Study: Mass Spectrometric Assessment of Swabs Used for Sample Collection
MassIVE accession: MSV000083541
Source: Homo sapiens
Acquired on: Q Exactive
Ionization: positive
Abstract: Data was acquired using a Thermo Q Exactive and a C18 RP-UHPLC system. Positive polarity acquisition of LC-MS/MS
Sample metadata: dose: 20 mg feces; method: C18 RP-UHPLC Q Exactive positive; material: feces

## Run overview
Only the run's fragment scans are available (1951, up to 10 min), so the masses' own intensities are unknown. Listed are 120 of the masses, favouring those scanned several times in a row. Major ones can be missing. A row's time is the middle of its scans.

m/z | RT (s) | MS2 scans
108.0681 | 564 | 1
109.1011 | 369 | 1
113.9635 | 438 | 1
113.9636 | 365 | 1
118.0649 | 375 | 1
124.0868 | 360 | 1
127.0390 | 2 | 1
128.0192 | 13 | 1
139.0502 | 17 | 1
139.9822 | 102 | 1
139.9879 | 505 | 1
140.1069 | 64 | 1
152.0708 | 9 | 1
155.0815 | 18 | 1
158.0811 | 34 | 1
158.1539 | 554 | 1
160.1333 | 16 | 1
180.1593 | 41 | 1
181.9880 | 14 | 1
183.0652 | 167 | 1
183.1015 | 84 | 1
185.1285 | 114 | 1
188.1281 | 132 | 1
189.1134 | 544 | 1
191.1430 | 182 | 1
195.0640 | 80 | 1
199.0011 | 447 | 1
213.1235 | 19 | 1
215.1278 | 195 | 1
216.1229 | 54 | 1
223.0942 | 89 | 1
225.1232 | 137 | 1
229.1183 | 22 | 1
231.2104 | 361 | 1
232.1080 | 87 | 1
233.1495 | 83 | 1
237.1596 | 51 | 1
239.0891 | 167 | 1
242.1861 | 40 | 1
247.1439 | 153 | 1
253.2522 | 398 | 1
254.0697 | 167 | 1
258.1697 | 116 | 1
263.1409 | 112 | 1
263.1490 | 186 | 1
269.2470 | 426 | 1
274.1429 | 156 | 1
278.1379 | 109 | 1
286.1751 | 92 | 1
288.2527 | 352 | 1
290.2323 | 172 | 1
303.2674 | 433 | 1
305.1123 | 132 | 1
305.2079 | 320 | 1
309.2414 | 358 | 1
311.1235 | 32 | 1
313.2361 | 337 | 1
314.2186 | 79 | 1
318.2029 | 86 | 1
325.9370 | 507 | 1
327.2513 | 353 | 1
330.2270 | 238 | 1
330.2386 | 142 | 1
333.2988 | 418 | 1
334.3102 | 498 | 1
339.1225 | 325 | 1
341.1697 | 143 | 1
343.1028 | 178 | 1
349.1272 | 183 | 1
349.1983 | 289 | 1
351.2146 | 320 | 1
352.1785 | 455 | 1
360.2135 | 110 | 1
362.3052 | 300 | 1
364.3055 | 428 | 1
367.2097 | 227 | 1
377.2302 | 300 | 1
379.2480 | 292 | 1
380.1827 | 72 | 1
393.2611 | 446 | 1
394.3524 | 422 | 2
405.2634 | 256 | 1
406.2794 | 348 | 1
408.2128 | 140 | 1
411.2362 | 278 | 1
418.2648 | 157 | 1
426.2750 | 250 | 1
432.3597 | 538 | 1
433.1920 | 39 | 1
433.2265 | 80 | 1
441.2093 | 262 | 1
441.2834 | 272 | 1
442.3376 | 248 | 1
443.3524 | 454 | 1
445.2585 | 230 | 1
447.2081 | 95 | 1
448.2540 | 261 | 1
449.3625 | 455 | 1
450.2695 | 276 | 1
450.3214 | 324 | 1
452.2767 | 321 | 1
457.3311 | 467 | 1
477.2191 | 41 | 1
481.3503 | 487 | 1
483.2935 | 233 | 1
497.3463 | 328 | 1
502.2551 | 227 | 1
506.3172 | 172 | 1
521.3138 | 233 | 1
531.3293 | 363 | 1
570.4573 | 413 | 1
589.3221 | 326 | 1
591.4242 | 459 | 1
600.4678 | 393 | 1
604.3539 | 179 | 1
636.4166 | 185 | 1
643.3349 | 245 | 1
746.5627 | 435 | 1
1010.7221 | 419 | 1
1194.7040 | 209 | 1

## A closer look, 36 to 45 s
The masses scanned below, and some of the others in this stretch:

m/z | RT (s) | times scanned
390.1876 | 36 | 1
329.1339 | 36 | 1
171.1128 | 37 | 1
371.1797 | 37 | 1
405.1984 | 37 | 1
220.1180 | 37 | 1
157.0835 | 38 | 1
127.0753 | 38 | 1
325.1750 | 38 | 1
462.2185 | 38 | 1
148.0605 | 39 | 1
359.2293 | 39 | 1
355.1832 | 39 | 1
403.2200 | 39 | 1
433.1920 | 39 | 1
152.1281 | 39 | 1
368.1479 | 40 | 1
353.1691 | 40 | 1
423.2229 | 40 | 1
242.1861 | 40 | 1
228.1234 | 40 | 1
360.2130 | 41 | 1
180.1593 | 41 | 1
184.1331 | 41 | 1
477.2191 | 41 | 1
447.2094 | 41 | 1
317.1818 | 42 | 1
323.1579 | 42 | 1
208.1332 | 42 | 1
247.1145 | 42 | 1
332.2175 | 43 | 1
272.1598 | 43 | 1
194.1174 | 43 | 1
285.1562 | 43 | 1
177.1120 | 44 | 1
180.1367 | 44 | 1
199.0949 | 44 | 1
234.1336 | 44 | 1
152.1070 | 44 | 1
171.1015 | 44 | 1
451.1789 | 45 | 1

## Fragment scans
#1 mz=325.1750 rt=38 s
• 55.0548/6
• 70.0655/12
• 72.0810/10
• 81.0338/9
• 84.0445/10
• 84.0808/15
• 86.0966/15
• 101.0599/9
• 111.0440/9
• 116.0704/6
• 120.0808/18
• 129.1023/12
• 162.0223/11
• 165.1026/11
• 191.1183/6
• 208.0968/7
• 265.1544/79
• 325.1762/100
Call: Best ion formula, uncertain: C16H25N2O5+. Estimated probability 0.59.
Peaks: m/z 325.1762 C16H25N2O5+ (precursor) | m/z 265.1544 C14H21N2O3+ (loss of C2H4O2) | m/z 208.0968 C11H14NO3+ (loss of C5H11NO2) | m/z 191.1183 C11H15N2O+ (loss of C5H10O4) | m/z 165.1026 C9H13N2O+ (loss of C7H12O4) | m/z 129.1023 C6H13N2O+ (loss of C10H12O4) | m/z 120.0808 C8H10N+ | m/z 116.0704 C5H10NO2+ | m/z 111.0440 C6H7O2+ | m/z 101.0599 C5H9O2+ | m/z 86.0966 C5H12N+ | m/z 84.0808 C5H10N+ | m/z 84.0445 C4H6NO+ | m/z 81.0338 C5H5O+ | m/z 72.0810 C4H10N+ | m/z 70.0655 C4H8N+ | m/z 55.0548 C4H7+

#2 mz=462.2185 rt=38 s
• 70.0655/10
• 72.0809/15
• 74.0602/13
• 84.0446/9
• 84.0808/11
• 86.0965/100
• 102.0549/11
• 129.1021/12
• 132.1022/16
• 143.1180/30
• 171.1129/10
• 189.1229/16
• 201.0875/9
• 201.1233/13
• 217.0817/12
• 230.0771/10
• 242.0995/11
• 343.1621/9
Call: Small ions: 132.1022 C6H14NO2+, 102.0549 C4H8NO2+, 86.0965 C5H12N+, 84.0808 C5H10N+, 84.0446 C4H6NO+, 74.0602 C3H8NO+, 72.0809 C4H10N+, 70.0655 C4H8N+. Often a marker: 86.0965 (leucine or isoleucine immonium); isomers are possible.

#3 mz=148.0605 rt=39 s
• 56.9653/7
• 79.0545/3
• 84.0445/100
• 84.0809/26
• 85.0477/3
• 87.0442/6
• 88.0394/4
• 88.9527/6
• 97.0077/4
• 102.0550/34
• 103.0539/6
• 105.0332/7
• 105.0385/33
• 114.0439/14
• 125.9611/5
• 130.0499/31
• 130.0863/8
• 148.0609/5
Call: [M+H]+ of C5H9NO4; best candidate, uncertain: glutamic acid, NC(CCC(=O)O)C(=O)O. Estimated probability 0.55.
Candidates for C5H9NO4 [M+H]+, with the chance of each: glutamic acid, NC(CCC(=O)O)C(=O)O (0.55) | not listed (0.45)
Peaks: m/z 148.0609 C5H10NO4+ (precursor) | m/z 130.0499 C5H8NO3+ (loss of H2O) | m/z 102.0550 C4H8NO2+ (loss of CH2O2) | m/z 87.0442 C4H7O2+ (loss of CH3NO2) | m/z 84.0445 C4H6NO+ (loss of CH2O2 + H2O)

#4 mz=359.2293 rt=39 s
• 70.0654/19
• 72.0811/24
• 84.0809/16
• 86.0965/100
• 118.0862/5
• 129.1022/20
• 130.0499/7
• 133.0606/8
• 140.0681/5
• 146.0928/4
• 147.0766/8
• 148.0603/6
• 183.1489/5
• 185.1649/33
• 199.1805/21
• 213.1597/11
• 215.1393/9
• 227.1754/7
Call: C16H31N4O5+; most likely C16H30N4O5 as [M+H]+. No structure assigned. Estimated probability 0.97. Likely class: Polypeptides.
Peaks: m/z 227.1754 C12H23N2O2+ (loss of C4H8N2O3) | m/z 215.1393 C10H19N2O3+ (loss of C6H12N2O2) | m/z 213.1597 C11H21N2O2+ (loss of C5H10N2O3) | m/z 199.1805 C11H23N2O+ (loss of C5H8N2O4) | m/z 185.1649 C10H21N2O+ (loss of C6H10N2O4) | m/z 183.1489 C10H19N2O+ (loss of C6H12N2O4) | m/z 148.0603 C5H10NO4+ | m/z 147.0766 C5H11N2O3+ | m/z 146.0928 C5H12N3O2+ | m/z 133.0606 C4H9N2O3+ | m/z 130.0499 C5H8NO3+ | m/z 129.1022 C6H13N2O+ | m/z 118.0862 C5H12NO2+ | m/z 86.0965 C5H12N+ | m/z 84.0809 C5H10N+ | m/z 72.0811 C4H10N+ | m/z 70.0654 C4H8N+

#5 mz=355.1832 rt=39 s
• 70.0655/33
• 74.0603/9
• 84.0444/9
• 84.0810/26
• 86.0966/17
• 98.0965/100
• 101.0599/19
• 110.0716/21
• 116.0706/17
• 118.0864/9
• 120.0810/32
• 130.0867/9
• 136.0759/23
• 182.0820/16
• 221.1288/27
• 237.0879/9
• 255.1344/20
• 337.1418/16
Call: Small ions: 136.0759 C8H10NO+, 130.0867 C6H12NO2+, 120.0810 C8H10N+, 118.0864 C5H12NO2+, 116.0706 C5H10NO2+, 101.0599 C5H9O2+, 98.0965 C6H12N+, 86.0966 C5H12N+, 84.0810 C5H10N+, 84.0444 C4H6NO+, 74.0603 C3H8NO+, 70.0655 C4H8N+. Often a marker: 136.0759 (tyrosine immonium), 120.0810 (phenylalanine immonium), 86.0966 (leucine or isoleucine immonium); isomers are possible.

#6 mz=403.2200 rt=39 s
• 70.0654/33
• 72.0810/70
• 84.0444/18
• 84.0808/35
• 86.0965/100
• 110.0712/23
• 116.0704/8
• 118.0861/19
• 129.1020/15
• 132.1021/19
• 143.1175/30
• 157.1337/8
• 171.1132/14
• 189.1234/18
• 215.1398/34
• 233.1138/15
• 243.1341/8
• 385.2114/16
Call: Mass differences fit H2O to 385.2114. Small ions: 157.1337 C8H17N2O+, 132.1021 C6H14NO2+, 118.0861 C5H12NO2+, 116.0704 C5H10NO2+, 110.0712 C5H8N3+, 86.0965 C5H12N+, 84.0808 C5H10N+, 84.0444 C4H6NO+, 72.0810 C4H10N+, 70.0654 C4H8N+. Often a marker: 110.0712 (histidine immonium), 86.0965 (leucine or isoleucine immonium), 84.0808 (lysine or pipecolate immonium); isomers are possible. Formula candidates: C18H27N8O3+ 0.10.

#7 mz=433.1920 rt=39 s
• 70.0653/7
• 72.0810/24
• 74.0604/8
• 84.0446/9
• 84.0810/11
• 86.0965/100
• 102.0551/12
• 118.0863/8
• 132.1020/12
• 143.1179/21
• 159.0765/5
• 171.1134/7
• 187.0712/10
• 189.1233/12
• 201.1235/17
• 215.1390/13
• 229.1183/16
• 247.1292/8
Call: C17H29N4O9+; most likely C17H28N4O9 as [M+H]+. No structure assigned. Estimated probability 0.95.
Peaks: m/z 247.1292 C10H19N2O5+ (loss of C7H10N2O4) | m/z 229.1183 C10H17N2O4+ | m/z 215.1390 C10H19N2O3+ | m/z 201.1235 C9H17N2O3+ | m/z 189.1233 C8H17N2O3+ | m/z 187.0712 C7H11N2O4+ | m/z 171.1134 C8H15N2O2+ | m/z 159.0765 C6H11N2O3+ | m/z 143.1179 C7H15N2O+ | m/z 132.1020 C6H14NO2+ | m/z 118.0863 C5H12NO2+ | m/z 102.0551 C4H8NO2+ | m/z 86.0965 C5H12N+ | m/z 84.0810 C5H10N+ | m/z 84.0446 C4H6NO+ | m/z 74.0604 C3H8NO+ | m/z 72.0810 C4H10N+ | m/z 70.0653 C4H8N+

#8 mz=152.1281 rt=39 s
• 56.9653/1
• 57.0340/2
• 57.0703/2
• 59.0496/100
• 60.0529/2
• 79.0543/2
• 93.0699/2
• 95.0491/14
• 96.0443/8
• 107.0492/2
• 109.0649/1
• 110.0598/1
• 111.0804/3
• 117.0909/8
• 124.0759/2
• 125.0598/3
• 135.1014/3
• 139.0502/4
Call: C6H18NO3+; most likely C6H14O3 as [M+NH4]+. No structure assigned. Estimated probability 0.92.
Candidates for C6H14O3 [M+NH4]+, with the chance of each: poly(propylene glycol) macromolecule, CC(O)COC(C)CO (0.11) | 1,1'-oxydi-2-propanol, CC(O)COCC(C)O (0.07) | not listed (0.82)
Peaks: m/z 117.0909 C6H13O2+ (loss of H2O + NH3) | m/z 59.0496 C3H7O+

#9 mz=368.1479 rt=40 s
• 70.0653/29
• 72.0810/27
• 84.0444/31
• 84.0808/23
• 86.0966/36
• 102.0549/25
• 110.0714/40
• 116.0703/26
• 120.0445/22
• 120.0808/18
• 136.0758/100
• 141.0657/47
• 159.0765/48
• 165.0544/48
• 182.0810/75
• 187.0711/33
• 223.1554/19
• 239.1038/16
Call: C16H22N3O7+; most likely C16H21N3O7 as [M+H]+. No structure assigned. Estimated probability 0.97.
Peaks: m/z 239.1038 C11H15N2O4+ (loss of C5H7NO3) | m/z 187.0711 C7H11N2O4+ (loss of C9H11NO3) | m/z 182.0810 C9H12NO3+ (loss of C7H10N2O4) | m/z 165.0544 C9H9O3+ | m/z 159.0765 C6H11N2O3+ | m/z 141.0657 C6H9N2O2+ | m/z 136.0758 C8H10NO+ | m/z 120.0808 C8H10N+ | m/z 120.0445 C7H6NO+ | m/z 116.0703 C5H10NO2+ | m/z 110.0714 C5H8N3+ | m/z 102.0549 C4H8NO2+ | m/z 86.0966 C5H12N+ | m/z 84.0808 C5H10N+ | m/z 84.0444 C4H6NO+ | m/z 72.0810 C4H10N+ | m/z 70.0653 C4H8N+

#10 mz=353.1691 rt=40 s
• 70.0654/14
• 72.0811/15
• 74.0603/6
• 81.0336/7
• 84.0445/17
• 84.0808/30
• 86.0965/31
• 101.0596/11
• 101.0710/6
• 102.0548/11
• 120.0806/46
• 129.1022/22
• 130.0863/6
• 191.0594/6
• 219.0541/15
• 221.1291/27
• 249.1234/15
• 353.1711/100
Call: Small ions: 120.0806 C8H10N+, 102.0548 C4H8NO2+, 101.0710 C4H9N2O+, 86.0965 C5H12N+, 84.0808 C5H10N+, 84.0445 C4H6NO+, 81.0336 C5H5O+, 74.0603 C3H8NO+, 72.0811 C4H10N+, 70.0654 C4H8N+. Often a marker: 120.0806 (phenylalanine immonium), 86.0965 (leucine or isoleucine immonium), 84.0808 (lysine or pipecolate immonium); isomers are possible. Formula candidates: C17H25N2O6+ 0.24.

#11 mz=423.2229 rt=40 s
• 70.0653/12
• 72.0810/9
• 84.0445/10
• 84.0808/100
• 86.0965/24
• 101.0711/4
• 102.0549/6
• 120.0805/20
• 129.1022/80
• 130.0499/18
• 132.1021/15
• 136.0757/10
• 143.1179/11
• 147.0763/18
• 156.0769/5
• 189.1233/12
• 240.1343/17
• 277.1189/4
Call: Tentatively glutamylphenylalanyllysine, NCCCCC(NC(=O)C(Cc1ccccc1)NC(=O)C(N)CCC(=O)O)C(=O)O or a related isomer (C20H30N4O6, [M+H]+). Estimated probability 0.53.
Peaks: m/z 277.1189 C14H17N2O4+ (loss of C6H14N2O2) | m/z 240.1343 C11H18N3O3+ (loss of C9H13NO3) | m/z 189.1233 C8H17N2O3+ | m/z 156.0769 C6H10N3O2+ | m/z 147.0763 C5H11N2O3+ | m/z 143.1179 C7H15N2O+ | m/z 136.0757 C8H10NO+ | m/z 132.1021 C6H14NO2+ | m/z 130.0499 C5H8NO3+ | m/z 129.1022 C6H13N2O+ | m/z 120.0805 C8H10N+ | m/z 102.0549 C4H8NO2+ | m/z 101.0711 C4H9N2O+ | m/z 86.0965 C5H12N+ | m/z 84.0808 C5H10N+ | m/z 84.0445 C4H6NO+ | m/z 72.0810 C4H10N+ | m/z 70.0653 C4H8N+

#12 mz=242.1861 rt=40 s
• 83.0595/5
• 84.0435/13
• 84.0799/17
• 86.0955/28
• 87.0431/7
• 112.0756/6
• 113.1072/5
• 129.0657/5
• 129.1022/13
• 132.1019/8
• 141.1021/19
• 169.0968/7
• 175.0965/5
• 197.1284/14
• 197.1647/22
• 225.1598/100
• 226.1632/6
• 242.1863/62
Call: C12H24N3O2+; most likely C12H23N3O2 as [M+H]+. No structure assigned. Estimated probability 0.72.
Candidates for C12H23N3O2 [M+H]+, with the chance of each: 3-(4-aminobutyl)-6-(2-methylpropyl)piperazine-2,5-dione, CC(C)CC1NC(=O)C(CCCCN)NC1=O (0.40) | 3-(4-aminobutyl)-6-[(2S)-butan-2-yl]piperazine-2,5-dione, CCC(C)C1NC(=O)C(CCCCN)NC1=O (in silico) (0.10) | not listed (0.50)
Peaks: m/z 242.1863 C12H24N3O2+ (precursor) | m/z 225.1598 C12H21N2O2+ (loss of NH3) | m/z 197.1647 C11H21N2O+ (loss of CH3NO) | m/z 197.1284 C10H17N2O2+ (loss of C2H7N) | m/z 169.0968 C8H13N2O2+ (loss of C4H11N) | m/z 141.1021 C7H13N2O+ (loss of C5H11NO) | m/z 132.1019 C6H14NO2+ (loss of C6H10N2) | m/z 129.1022 C6H13N2O+ (loss of C6H11NO) | m/z 129.0657 C5H9N2O2+ (loss of C7H15N) | m/z 113.1072 C6H13N2+ (loss of C6H11NO2) | m/z 112.0756 C6H10NO+ (loss of C6H14N2O) | m/z 86.0955 C5H12N+ (loss of C7H12N2O2) | m/z 84.0799 C5H10N+ (loss of C7H14N2O2) | m/z 84.0435 C4H6NO+ (loss of C8H18N2O) | m/z 83.0595 C4H7N2+ (loss of C8H17NO2)

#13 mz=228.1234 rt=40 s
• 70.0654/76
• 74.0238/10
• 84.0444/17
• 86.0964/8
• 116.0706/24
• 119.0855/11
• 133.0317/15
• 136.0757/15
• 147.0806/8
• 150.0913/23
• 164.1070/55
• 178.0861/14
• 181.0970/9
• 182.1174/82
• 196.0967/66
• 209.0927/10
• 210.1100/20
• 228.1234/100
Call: C11H18NO4+; most likely C11H17NO4 as [M+H]+. No structure assigned. Estimated probability 0.93. Likely class: Carboxylic acids and derivatives.
Peaks: m/z 228.1234 C11H18NO4+ (precursor) | m/z 196.0967 C10H14NO3+ (loss of CH4O) | m/z 182.1174 C10H16NO2+ (loss of CH2O2) | m/z 178.0861 C10H12NO2+ | m/z 164.1070 C10H14NO+ (loss of CH2O2 + H2O) | m/z 150.0913 C9H12NO+ (loss of C2H6O3) | m/z 147.0806 C10H11O+ | m/z 136.0757 C8H10NO+ (loss of C3H8O3) | m/z 119.0855 C9H11+ (loss of C2H7NO4) | m/z 116.0706 C5H10NO2+ (loss of C6H8O2) | m/z 86.0964 C5H12N+ (loss of C6H6O4) | m/z 84.0444 C4H6NO+ (loss of C7H12O3) | m/z 74.0238 C2H4NO2+ (loss of C9H14O2) | m/z 70.0654 C4H8N+ (loss of C7H10O4)

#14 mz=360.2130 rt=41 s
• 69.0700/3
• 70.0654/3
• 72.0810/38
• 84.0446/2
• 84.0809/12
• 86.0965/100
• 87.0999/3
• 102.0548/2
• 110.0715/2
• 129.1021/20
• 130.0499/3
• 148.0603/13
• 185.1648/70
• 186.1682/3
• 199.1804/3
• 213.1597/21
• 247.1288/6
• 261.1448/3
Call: C16H30N3O6+; most likely C16H29N3O6 as [M+H]+. No structure assigned. Estimated probability 0.97.
Candidates for C16H29N3O6 [M+H]+, with the chance of each: Leu-Val-Glu, CC(C)CC(N)C(=O)NC(C(=O)NC(CCC(=O)O)C(=O)O)C(C)C (0.18) | Ile-Val-Glu, CCC(C)C(N)C(=O)NC(C(=O)NC(CCC(=O)O)C(=O)O)C(C)C (0.09) | Val-Leu-Glu, CC(C)CC(NC(=O)C(N)C(C)C)C(=O)NC(CCC(=O)O)C(=O)O (0.04) | not listed (0.69)
Peaks: m/z 247.1288 C10H19N2O5+ (loss of C6H11NO) | m/z 213.1597 C11H21N2O2+ (loss of C5H9NO4) | m/z 185.1648 C10H21N2O+ (loss of C6H9NO5) | m/z 148.0603 C5H10NO4+ | m/z 129.1021 C6H13N2O+ | m/z 86.0965 C5H12N+ | m/z 84.0809 C5H10N+ | m/z 72.0810 C4H10N+

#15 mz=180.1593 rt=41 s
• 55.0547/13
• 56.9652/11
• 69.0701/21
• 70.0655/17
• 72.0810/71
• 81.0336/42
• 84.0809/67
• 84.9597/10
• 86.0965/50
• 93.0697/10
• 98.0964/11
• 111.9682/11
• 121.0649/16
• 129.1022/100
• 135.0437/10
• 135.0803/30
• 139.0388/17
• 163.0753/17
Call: Likely inorganic or metal-containing ion. This scan alone may not settle the call. Estimated probability 0.78.

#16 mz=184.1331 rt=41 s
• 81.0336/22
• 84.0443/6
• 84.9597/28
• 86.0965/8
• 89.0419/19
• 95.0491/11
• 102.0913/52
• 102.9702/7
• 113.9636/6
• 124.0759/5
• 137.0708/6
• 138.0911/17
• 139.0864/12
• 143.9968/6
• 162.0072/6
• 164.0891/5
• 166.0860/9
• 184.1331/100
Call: C10H18NO2+; most likely C10H17NO2 as [M+H]+. No structure assigned. Estimated probability 0.90.
Peaks: m/z 184.1331 C10H18NO2+ (precursor) | m/z 138.0911 C8H12NO+ (loss of C2H6O) | m/z 124.0759 C7H10NO+ (loss of C3H8O) | m/z 102.0913 C5H12NO+ (loss of C5H6O) | m/z 95.0491 C6H7O+ (loss of C4H11NO) | m/z 86.0965 C5H12N+ (loss of C5H6O2) | m/z 84.0443 C4H6NO+ (loss of C6H12O) | m/z 81.0336 C5H5O+ (loss of C5H13NO)

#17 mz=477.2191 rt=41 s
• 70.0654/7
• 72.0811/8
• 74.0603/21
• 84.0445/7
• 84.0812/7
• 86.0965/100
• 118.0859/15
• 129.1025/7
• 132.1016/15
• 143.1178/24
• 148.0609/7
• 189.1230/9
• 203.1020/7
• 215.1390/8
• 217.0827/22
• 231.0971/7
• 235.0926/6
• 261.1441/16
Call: Small ions: 129.1025 C6H13N2O+, 118.0859 C5H12NO2+, 86.0965 C5H12N+, 84.0812 C5H10N+, 84.0445 C4H6NO+, 74.0603 C3H8NO+, 72.0811 C4H10N+, 70.0654 C4H8N+. Often a marker: 86.0965 (leucine or isoleucine immonium); isomers are possible. Formula candidates: C19H33N4O10+ 0.13.

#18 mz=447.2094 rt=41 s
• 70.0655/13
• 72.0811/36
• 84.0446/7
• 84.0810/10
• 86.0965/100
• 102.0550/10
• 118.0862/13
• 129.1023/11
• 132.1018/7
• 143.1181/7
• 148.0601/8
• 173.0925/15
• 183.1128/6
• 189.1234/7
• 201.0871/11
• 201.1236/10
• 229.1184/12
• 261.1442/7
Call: C18H31N4O9+; most likely C18H30N4O9 as [M+H]+. No structure assigned. Estimated probability 0.90.
Peaks: m/z 261.1442 C11H21N2O5+ (loss of C7H10N2O4) | m/z 229.1184 C10H17N2O4+ | m/z 201.1236 C9H17N2O3+ | m/z 201.0871 C8H13N2O4+ | m/z 189.1234 C8H17N2O3+ | m/z 183.1128 C9H15N2O2+ | m/z 173.0925 C7H13N2O3+ | m/z 148.0601 C5H10NO4+ | m/z 143.1181 C7H15N2O+ | m/z 132.1018 C6H14NO2+ | m/z 129.1023 C6H13N2O+ | m/z 118.0862 C5H12NO2+ | m/z 102.0550 C4H8NO2+ | m/z 86.0965 C5H12N+ | m/z 84.0810 C5H10N+ | m/z 84.0446 C4H6NO+ | m/z 72.0811 C4H10N+ | m/z 70.0655 C4H8N+

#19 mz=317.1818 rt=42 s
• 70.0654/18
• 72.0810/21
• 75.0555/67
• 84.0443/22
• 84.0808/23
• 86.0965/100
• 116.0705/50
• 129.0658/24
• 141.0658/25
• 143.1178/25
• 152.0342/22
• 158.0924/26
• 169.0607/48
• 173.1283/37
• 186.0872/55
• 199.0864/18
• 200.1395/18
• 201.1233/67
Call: C13H25N4O5+; most likely C13H24N4O5 as [M+H]+. No structure assigned. Estimated probability 0.96.
Peaks: m/z 201.1233 C9H17N2O3+ (loss of C4H8N2O2) | m/z 200.1395 C9H18N3O2+ (loss of C4H7NO3) | m/z 199.0864 C12H11N2O+ | m/z 186.0872 C7H12N3O3+ (loss of C6H13NO2) | m/z 173.1283 C8H17N2O2+ (loss of C5H8N2O3) | m/z 169.0607 C7H9N2O3+ (loss of C6H16N2O2) | m/z 158.0924 C6H12N3O2+ (loss of C7H13NO3) | m/z 152.0342 C7H6NO3+ | m/z 143.1178 C7H15N2O+ (loss of C6H10N2O4) | m/z 141.0658 C6H9N2O2+ (loss of C7H16N2O3) | m/z 129.0658 C5H9N2O2+ (loss of C8H16N2O3) | m/z 116.0705 C5H10NO2+ | m/z 86.0965 C5H12N+ | m/z 84.0808 C5H10N+ | m/z 84.0443 C4H6NO+ | m/z 75.0555 C2H7N2O+ | m/z 72.0810 C4H10N+ | m/z 70.0654 C4H8N+

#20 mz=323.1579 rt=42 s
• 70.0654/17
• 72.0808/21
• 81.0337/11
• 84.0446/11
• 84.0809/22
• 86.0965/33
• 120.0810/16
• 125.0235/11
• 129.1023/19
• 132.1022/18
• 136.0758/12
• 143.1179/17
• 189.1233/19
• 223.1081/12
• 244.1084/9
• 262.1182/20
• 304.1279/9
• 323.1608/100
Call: Small ions: 132.1022 C6H14NO2+, 125.0235 C6H5O3+, 120.0810 C8H10N+, 86.0965 C5H12N+, 84.0809 C5H10N+, 84.0446 C4H6NO+, 81.0337 C5H5O+, 72.0808 C4H10N+, 70.0654 C4H8N+. Often a marker: 120.0810 (phenylalanine immonium), 86.0965 (leucine or isoleucine immonium), 84.0809 (lysine or pipecolate immonium); isomers are possible. Formula candidates: C14H24N2NaO5+ 0.12.

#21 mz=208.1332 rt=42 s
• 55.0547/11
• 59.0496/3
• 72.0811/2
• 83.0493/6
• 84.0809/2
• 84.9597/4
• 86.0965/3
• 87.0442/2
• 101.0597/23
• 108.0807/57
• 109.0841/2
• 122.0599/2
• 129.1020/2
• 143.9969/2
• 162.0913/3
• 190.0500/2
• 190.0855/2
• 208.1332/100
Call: The ion is C12H18NO2+. Estimated probability 1.00.
Peaks: m/z 208.1332 C12H18NO2+ (precursor) | m/z 162.0913 C10H12NO+ (loss of C2H6O) | m/z 108.0807 C7H10N+ (loss of C5H8O2) | m/z 101.0597 C5H9O2+ (loss of C7H9N) | m/z 86.0965 C5H12N+ (loss of C7H6O2) | m/z 83.0493 C5H7O+ (loss of C7H11NO) | m/z 59.0496 C3H7O+ (loss of C9H11NO) | m/z 55.0547 C4H7+ (loss of C8H11NO2)

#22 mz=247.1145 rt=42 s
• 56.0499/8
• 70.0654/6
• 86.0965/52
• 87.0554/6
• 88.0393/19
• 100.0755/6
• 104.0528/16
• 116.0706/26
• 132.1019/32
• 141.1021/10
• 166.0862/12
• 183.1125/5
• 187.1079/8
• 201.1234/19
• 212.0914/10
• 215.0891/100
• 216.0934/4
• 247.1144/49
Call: Mass differences fit CH4O to 215.0891.

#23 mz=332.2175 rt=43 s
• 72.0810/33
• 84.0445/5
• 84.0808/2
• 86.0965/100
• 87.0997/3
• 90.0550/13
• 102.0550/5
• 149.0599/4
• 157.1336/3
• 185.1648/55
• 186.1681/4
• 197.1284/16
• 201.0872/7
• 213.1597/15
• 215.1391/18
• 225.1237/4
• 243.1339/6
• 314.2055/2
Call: C15H30N3O5+; most likely C15H29N3O5 as [M+H]+. No structure assigned. Estimated probability 0.96.
Candidates for C15H29N3O5 [M+H]+, with the chance of each: Leu-Val-Thr, CC(C)CC(N)C(=O)NC(C(=O)NC(C(=O)O)C(C)O)C(C)C (0.09) | Val-Leu-Thr, CC(C)CC(NC(=O)C(N)C(C)C)C(=O)NC(C(=O)O)C(C)O (0.05) | Ile-Val-Thr, CCC(C)C(N)C(=O)NC(C(=O)NC(C(=O)O)C(C)O)C(C)C (0.04) | not listed (0.82)
Peaks: m/z 243.1339 C11H19N2O4+ (loss of C4H11NO) | m/z 215.1391 C10H19N2O3+ (loss of C5H11NO2) | m/z 213.1597 C11H21N2O2+ (loss of C4H9NO3) | m/z 201.0872 C8H13N2O4+ (loss of C7H17NO) | m/z 197.1284 C10H17N2O2+ (loss of C5H13NO3) | m/z 185.1648 C10H21N2O+ (loss of C5H9NO4) | m/z 149.0599 C9H9O2+ | m/z 102.0550 C4H8NO2+ | m/z 90.0550 C3H8NO2+ | m/z 86.0965 C5H12N+ | m/z 84.0445 C4H6NO+ | m/z 72.0810 C4H10N+

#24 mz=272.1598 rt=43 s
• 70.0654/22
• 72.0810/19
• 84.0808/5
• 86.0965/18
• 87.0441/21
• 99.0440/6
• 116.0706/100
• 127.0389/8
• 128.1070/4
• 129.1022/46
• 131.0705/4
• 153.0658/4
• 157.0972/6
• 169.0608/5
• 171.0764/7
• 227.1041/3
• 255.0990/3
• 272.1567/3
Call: C12H22N3O4+; most likely C12H21N3O4 as [M+H]+. No structure assigned. Estimated probability 0.95.
Candidates for C12H21N3O4 [M+H]+, with the chance of each: Val-Gly-Pro, CC(C)C(N)C(=O)NCC(=O)N1CCCC1C(=O)O (0.08) | Gly-Val-Pro, CC(C)C(NC(=O)CN)C(=O)N1CCCC1C(=O)O (0.08) | not listed (0.84)
Peaks: m/z 171.0764 C7H11N2O3+ (loss of C5H11NO) | m/z 169.0608 C7H9N2O3+ (loss of C5H13NO) | m/z 157.0972 C7H13N2O2+ (loss of C5H9NO2) | m/z 153.0658 C7H9N2O2+ (loss of C5H13NO2) | m/z 129.1022 C6H13N2O+ (loss of C6H9NO3) | m/z 127.0389 C6H7O3+ (loss of C6H15N3O) | m/z 116.0706 C5H10NO2+ (loss of C7H12N2O2) | m/z 99.0440 C5H7O2+ (loss of C7H15N3O2) | m/z 87.0441 C4H7O2+ (loss of C8H15N3O2) | m/z 86.0965 C5H12N+ (loss of C7H10N2O4) | m/z 84.0808 C5H10N+ (loss of C7H12N2O4) | m/z 72.0810 C4H10N+ | m/z 70.0654 C4H8N+

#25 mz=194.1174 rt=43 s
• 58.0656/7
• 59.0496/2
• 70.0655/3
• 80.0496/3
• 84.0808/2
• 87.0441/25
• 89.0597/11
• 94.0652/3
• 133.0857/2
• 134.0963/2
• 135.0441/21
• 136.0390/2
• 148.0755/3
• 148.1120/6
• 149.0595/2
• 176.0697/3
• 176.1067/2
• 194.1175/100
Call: C11H16NO2+; most likely C11H15NO2 as [M+H]+. No structure assigned. Estimated probability 0.84.
Peaks: m/z 194.1175 C11H16NO2+ (precursor) | m/z 176.1067 C11H14NO+ (loss of H2O) | m/z 149.0595 C9H9O2+ (loss of C2H7N) | m/z 148.1120 C10H14N+ (loss of CH2O2) | m/z 148.0755 C9H10NO+ (loss of C2H6O) | m/z 136.0390 C7H6NO2+ (loss of C4H10) | m/z 135.0441 C8H7O2+ (loss of C3H9N) | m/z 134.0963 C9H12N+ (loss of C2H4O2) | m/z 94.0652 C6H8N+ (loss of C5H8O2) | m/z 87.0441 C4H7O2+ (loss of C7H9N) | m/z 84.0808 C5H10N+ (loss of C6H6O2) | m/z 80.0496 C5H6N+ (loss of C6H10O2) | m/z 70.0655 C4H8N+ (loss of C7H8O2) | m/z 59.0496 C3H7O+ (loss of C8H9NO) | m/z 58.0656 C3H8N+ (loss of C8H8O2)

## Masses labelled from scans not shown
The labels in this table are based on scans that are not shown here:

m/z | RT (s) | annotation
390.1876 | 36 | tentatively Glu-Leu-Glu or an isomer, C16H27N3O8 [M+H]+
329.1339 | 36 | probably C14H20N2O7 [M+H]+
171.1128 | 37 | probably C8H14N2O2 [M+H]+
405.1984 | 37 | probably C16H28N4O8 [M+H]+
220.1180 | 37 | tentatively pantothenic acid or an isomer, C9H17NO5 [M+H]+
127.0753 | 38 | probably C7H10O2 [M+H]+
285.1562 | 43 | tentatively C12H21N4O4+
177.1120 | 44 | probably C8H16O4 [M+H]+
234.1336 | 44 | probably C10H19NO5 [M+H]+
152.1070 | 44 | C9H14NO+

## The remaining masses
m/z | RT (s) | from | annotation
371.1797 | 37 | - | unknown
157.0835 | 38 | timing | probably [M+Na]+ of the molecule that gives 152.1281 (C6H14O3)
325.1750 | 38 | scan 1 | tentatively C16H25N2O5+
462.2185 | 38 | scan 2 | unknown
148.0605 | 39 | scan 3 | tentatively glutamic acid, C5H9NO4 [M+H]+
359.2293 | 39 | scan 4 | probably C16H30N4O5 [M+H]+
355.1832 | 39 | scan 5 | unknown
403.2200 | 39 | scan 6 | unknown
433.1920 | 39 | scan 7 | probably C17H28N4O9 [M+H]+
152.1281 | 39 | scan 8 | probably C6H14O3 [M+NH4]+
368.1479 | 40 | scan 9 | probably C16H21N3O7 [M+H]+
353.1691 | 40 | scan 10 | unknown
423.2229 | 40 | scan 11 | tentatively glutamylphenylalanyllysine or an isomer, C20H30N4O6 [M+H]+
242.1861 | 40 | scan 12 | probably C12H23N3O2 [M+H]+
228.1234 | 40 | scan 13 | probably C11H17NO4 [M+H]+
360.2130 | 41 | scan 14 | probably C16H29N3O6 [M+H]+
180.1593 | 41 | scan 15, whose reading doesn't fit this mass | unknown
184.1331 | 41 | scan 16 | probably C10H17NO2 [M+H]+
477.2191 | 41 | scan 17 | unknown
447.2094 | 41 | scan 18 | probably C18H30N4O9 [M+H]+
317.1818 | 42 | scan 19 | probably C13H24N4O5 [M+H]+
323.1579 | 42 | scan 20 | unknown
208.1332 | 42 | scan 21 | C12H18NO2+
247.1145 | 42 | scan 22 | unknown
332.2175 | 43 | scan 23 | probably C15H29N3O5 [M+H]+
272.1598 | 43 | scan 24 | probably C12H21N3O4 [M+H]+
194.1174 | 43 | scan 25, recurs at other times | probably C11H15NO2 [M+H]+ (perhaps background, or a peak's tail)
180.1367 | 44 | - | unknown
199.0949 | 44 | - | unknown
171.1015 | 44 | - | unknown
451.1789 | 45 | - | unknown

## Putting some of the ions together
- At 39 s, 2 masses probably come from one molecule, C6H14O3: 152.1281 [M+NH4]+ and 157.0835 [M+Na]+.